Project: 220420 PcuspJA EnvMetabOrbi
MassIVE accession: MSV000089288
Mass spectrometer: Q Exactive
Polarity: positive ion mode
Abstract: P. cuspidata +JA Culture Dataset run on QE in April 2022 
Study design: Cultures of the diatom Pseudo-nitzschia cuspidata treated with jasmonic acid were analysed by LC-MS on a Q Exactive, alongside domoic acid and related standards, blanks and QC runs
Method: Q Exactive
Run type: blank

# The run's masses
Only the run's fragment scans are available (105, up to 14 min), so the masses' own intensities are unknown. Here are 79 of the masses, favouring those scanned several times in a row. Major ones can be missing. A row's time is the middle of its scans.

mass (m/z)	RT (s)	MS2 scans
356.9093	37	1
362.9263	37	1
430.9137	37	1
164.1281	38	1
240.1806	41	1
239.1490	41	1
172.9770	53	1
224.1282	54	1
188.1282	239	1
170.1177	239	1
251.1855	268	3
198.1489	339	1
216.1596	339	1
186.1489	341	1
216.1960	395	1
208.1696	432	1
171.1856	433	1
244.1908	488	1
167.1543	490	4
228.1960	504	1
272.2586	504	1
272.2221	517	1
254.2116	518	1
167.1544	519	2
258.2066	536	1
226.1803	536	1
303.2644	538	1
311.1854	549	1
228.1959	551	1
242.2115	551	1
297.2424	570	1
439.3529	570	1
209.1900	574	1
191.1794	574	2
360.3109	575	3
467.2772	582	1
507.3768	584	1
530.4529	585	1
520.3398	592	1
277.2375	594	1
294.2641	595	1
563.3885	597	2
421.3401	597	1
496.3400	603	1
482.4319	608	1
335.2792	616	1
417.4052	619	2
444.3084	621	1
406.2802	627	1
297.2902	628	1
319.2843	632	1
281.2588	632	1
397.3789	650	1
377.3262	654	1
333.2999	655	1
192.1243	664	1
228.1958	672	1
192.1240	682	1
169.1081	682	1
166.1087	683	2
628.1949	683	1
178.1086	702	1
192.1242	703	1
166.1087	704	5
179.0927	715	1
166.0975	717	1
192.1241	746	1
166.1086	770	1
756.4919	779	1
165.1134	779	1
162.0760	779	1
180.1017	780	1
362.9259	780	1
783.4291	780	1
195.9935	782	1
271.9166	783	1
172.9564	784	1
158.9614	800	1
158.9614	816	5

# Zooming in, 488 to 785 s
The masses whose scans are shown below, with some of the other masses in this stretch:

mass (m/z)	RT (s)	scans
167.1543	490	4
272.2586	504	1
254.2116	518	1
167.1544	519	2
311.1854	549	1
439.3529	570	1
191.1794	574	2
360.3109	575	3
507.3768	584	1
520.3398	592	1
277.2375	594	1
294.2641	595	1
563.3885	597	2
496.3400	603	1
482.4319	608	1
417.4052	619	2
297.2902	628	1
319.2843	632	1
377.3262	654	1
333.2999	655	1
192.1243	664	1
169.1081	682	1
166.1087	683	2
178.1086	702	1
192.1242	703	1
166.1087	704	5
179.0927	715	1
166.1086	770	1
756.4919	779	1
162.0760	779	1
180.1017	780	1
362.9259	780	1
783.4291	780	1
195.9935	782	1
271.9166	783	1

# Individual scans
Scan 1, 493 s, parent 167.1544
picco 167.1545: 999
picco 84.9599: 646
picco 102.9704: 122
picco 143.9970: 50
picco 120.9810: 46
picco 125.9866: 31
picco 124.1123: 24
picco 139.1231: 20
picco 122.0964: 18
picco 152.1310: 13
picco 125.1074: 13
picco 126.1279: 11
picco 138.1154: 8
Ion formula probably C10H19N2+. The call may need more than this one scan.

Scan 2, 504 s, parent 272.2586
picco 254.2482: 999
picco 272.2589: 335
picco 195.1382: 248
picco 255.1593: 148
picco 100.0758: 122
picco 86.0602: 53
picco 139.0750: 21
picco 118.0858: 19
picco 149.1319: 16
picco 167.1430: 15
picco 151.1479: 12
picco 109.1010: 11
C16H34NO2+; most likely C16H33NO2 as [M+H]+. No structure assigned.
Peak assignments: 86.0602 C4H8NO+ | 100.0758 C5H10NO+ | 254.2482 C16H32NO+ (H2O lost) | 272.2589 precursor
Ranked candidates for C16H33NO2 [M+H]+: 0.11 CCCCCCCCCCCCN1CCOC(O)C1 (in silico) | 0.89 something else

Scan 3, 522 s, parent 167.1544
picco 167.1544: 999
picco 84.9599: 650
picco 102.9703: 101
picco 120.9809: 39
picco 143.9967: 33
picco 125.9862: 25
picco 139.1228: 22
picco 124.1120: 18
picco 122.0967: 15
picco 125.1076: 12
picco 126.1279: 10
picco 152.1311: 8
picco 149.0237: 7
Ion formula probably C10H19N2+. The call may need more than this one scan.

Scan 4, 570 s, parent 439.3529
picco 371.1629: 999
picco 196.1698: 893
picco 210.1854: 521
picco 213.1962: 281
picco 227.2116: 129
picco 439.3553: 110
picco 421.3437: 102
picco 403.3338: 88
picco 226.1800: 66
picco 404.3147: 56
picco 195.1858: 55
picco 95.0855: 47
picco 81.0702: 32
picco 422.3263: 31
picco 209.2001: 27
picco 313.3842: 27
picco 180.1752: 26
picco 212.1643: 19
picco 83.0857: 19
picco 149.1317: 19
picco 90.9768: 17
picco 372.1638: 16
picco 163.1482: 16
Ion formula C25H47N2O4+; adduct and structure open.
Peak assignments: 95.0855 C7H11+ | 195.1858 C12H23N2+ | 196.1698 C12H22NO+ | 210.1854 C13H24NO+ | 213.1962 C12H25N2O+ | 226.1800 C13H24NO2+ | 227.2116 C13H27N2O+ | 421.3437 C25H45N2O3+ (H2O lost) | 439.3553 precursor

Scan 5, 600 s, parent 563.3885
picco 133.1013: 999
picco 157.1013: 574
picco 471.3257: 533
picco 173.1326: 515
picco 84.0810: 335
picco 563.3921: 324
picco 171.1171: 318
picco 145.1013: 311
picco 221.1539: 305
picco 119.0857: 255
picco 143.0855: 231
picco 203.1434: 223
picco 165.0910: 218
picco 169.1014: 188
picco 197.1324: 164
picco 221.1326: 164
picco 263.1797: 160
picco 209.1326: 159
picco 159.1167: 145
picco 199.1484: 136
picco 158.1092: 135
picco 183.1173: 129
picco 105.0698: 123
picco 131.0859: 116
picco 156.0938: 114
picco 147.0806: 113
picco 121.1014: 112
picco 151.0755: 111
Fragments with one fitting formula: 173.1326 C13H17+, 171.1171 C13H15+, 169.1014 C13H13+, 159.1167 C12H15+, 157.1013 C12H13+, 151.0755 C9H11O2+, 145.1013 C11H13+, 143.0855 C11H11+, 133.1013 C10H13+, 131.0859 C10H11+, 121.1014 C9H13+, 119.0857 C9H11+, 105.0698 C8H9+, 84.0810 C5H10N+. Possible markers: 84.0810 (lysine or pipecolate immonium).

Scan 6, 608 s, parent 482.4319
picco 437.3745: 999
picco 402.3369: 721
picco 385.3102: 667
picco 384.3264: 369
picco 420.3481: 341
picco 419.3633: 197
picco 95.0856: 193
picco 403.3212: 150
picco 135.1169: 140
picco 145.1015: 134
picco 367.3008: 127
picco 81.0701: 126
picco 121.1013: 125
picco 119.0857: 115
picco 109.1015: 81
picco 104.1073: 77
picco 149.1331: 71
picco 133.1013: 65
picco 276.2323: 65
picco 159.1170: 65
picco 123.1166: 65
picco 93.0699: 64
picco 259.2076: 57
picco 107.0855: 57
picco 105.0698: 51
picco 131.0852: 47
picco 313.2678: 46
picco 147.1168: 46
Precursor loses C2H7N to 437.3745. Fragments with one fitting formula: 159.1170 C12H15+, 149.1331 C11H17+, 145.1015 C11H13+, 135.1169 C10H15+, 133.1013 C10H13+, 123.1166 C9H15+, 121.1013 C9H13+, 119.0857 C9H11+, 109.1015 C8H13+, 107.0855 C8H11+, 105.0698 C8H9+, 104.1073 C5H14NO+, 95.0856 C7H11+, 93.0699 C7H9+, 81.0701 C6H9+.

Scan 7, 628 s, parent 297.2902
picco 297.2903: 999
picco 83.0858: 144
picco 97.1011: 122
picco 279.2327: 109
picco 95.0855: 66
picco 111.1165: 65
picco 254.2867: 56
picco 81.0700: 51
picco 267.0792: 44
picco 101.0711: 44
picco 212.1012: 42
Ion formula probably C18H37N2O+.
Peak assignments: 81.0700 C6H9+ | 83.0858 C6H11+ | 95.0855 C7H11+ | 97.1011 C7H13+ | 101.0711 C4H9N2O+ | 111.1165 C8H15+ | 297.2903 precursor
Ranked candidates for C18H36N2O [M+H]+: 0.22 [(Z)-heptadec-8-enyl]urea, CCCCCCCCC=CCCCCCCCNC(N)=O | 0.78 something else

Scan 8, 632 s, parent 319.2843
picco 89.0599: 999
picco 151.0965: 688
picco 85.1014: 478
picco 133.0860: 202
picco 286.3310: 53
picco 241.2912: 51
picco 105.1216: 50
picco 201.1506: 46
[M+H]+ of C18H38O4; a weak lead is Triethylene Glycol Monododecyl Ether, CCCCCCCCCCCCOCCOCCOCCO or something close to it.
Peak assignments: 85.1014 C6H13+ | 151.0965 C6H15O4+

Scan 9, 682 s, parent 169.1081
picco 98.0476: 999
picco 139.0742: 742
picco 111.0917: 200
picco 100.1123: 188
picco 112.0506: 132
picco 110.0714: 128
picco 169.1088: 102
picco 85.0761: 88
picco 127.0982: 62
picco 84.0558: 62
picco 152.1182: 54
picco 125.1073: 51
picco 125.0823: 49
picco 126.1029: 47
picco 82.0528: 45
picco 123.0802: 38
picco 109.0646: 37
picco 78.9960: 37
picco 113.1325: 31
Fragments with one fitting formula: 127.0982 C5H11N4+, 125.1073 C7H13N2+, 112.0506 C4H6N3O+, 111.0917 C6H11N2+, 110.0714 C5H8N3+, 100.1123 C6H14N+, 85.0761 C4H9N2+, 84.0558 C3H6N3+. Tentative formulas, best first: C7H13N4O+, score 0.49.

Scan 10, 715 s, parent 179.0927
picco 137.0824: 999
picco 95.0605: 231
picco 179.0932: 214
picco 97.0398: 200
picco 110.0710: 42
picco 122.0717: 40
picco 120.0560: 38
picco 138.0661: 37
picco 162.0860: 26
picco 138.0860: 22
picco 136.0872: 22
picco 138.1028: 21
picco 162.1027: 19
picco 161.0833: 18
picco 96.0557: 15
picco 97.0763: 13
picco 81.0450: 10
C8H11N4O+; most likely C8H10N4O as [M+H]+. No structure assigned.
Peak assignments: 95.0605 C5H7N2+ (C3H4N2O lost) | 97.0398 C4H5N2O+ (C4H6N2 lost) | 110.0710 C5H8N3+ (C3H3NO lost) | 122.0717 C6H8N3+ (C2H3NO lost) | 137.0824 C6H9N4+ (C2H2O lost) | 179.0932 precursor

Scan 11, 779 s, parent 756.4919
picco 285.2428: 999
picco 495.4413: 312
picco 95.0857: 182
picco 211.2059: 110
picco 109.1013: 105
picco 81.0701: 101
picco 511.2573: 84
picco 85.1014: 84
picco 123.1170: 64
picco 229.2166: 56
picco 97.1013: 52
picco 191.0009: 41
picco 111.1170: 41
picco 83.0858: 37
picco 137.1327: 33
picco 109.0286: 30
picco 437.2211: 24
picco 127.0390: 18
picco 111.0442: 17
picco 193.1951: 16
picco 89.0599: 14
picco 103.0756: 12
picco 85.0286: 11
sulfoquinovosyldiacylglycerol; SQDG 14:0_14:0; C37H70O12S; [M+NH4]+.
Peak assignments: 81.0701 C6H9+ | 85.1014 C6H13+ | 95.0857 C7H11+ | 97.1013 C7H13+ | 109.1013 C8H13+ | 111.1170 C8H15+ | 123.1170 C9H15+ | 191.0009 C6H7O5S+ | 211.2059 C14H27O+ | 229.2166 C14H29O2+ | 285.2428 C17H33O3+ | 495.4413 C31H59O4+ | 511.2573 C23H43O10S+

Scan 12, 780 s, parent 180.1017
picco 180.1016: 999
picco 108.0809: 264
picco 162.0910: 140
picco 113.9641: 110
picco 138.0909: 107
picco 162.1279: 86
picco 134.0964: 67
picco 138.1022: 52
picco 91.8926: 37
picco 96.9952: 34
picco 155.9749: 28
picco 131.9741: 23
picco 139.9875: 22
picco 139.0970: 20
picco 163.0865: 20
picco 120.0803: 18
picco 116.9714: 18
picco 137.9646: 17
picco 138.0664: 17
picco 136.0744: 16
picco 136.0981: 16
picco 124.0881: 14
C10H14NO2+; most likely C10H13NO2 as [M+H]+. No structure assigned.
Peak assignments: 108.0809 C7H10N+ (C3H4O2 lost) | 120.0803 C8H10N+ (C2H4O2 lost) | 134.0964 C9H12N+ (CH2O2 lost) | 138.0909 C8H12NO+ (C2H2O lost) | 162.0910 C10H12NO+ (H2O lost) | 180.1016 precursor

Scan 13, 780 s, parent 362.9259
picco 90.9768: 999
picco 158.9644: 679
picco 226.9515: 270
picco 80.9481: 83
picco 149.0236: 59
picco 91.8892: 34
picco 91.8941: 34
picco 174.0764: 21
Reads as salt cluster ion.

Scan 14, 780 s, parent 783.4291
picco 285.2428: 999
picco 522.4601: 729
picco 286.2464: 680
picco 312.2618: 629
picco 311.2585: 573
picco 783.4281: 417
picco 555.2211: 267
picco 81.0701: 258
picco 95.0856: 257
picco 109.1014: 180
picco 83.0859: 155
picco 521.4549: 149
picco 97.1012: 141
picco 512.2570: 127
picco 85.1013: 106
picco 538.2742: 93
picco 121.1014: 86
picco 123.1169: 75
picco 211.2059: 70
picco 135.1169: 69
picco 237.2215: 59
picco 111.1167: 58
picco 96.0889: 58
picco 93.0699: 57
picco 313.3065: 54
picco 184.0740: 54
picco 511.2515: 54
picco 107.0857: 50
Appears at about the same time as scan 11, and the two masses fit one molecule, C37H70O12S, as [M+NH4]+ there and [M+2Na-H]+ here. From this scan alone: Fragments with one fitting formula: 135.1169 C10H15+, 123.1169 C9H15+, 121.1014 C9H13+, 111.1167 C8H15+, 109.1014 C8H13+, 107.0857 C8H11+, 97.1012 C7H13+, 95.0856 C7H11+, 93.0699 C7H9+, 85.1013 C6H13+, 83.0859 C6H11+, 81.0701 C6H9+.

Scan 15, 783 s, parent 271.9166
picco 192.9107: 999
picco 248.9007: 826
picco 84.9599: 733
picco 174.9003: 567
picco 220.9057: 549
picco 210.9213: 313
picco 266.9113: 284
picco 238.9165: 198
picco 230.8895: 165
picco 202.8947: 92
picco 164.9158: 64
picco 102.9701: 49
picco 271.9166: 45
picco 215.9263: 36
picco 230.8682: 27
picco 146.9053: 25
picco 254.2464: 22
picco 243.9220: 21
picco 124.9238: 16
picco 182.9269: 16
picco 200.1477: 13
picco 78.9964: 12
Reads as inorganic or metal-containing ion.

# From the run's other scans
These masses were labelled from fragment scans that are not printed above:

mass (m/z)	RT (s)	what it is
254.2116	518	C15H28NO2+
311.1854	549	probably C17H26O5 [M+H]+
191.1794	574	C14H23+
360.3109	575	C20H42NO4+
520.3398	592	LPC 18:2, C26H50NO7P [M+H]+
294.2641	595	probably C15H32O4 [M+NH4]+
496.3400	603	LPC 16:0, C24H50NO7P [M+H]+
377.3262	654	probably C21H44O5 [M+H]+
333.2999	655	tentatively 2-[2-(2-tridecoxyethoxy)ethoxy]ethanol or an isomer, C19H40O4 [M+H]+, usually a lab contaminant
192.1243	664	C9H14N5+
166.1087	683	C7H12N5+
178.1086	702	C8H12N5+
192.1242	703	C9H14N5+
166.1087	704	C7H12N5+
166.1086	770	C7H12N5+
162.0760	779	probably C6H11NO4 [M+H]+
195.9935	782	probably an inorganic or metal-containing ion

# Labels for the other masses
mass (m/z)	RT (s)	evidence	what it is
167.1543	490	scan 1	tentatively C10H19N2+
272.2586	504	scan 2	probably C16H33NO2 [M+H]+
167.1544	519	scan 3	tentatively C10H19N2+
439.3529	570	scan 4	C25H47N2O4+
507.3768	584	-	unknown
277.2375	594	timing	probably [M+H]+ of the molecule that gives 294.2641 (C15H32O4)
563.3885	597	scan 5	unknown
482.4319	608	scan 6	unknown
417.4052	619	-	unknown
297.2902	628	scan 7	tentatively C18H37N2O+
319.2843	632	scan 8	tentatively Triethylene Glycol Monododecyl Ether or an isomer, C18H38O4 [M+H]+, usually a lab contaminant
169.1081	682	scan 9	unknown
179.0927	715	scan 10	probably C8H10N4O [M+H]+
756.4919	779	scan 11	SQDG 14:0_14:0, C37H70O12S [M+NH4]+
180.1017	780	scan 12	probably C10H13NO2 [M+H]+
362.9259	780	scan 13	probably a salt cluster ion
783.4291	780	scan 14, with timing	probably [M+2Na-H]+ of the molecule that gives 756.4919 (SQDG 14:0_14:0)
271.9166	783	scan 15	probably an inorganic or metal-containing ion

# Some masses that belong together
- At 595 s, 2 masses probably come from one molecule, C15H32O4: 294.2641 [M+NH4]+ and 277.2375 [M+H]+.
- At 779 s, 2 masses probably come from one molecule, SQDG 14:0_14:0 (C37H70O12S): 756.4919 [M+NH4]+ and 783.4291 [M+2Na-H]+.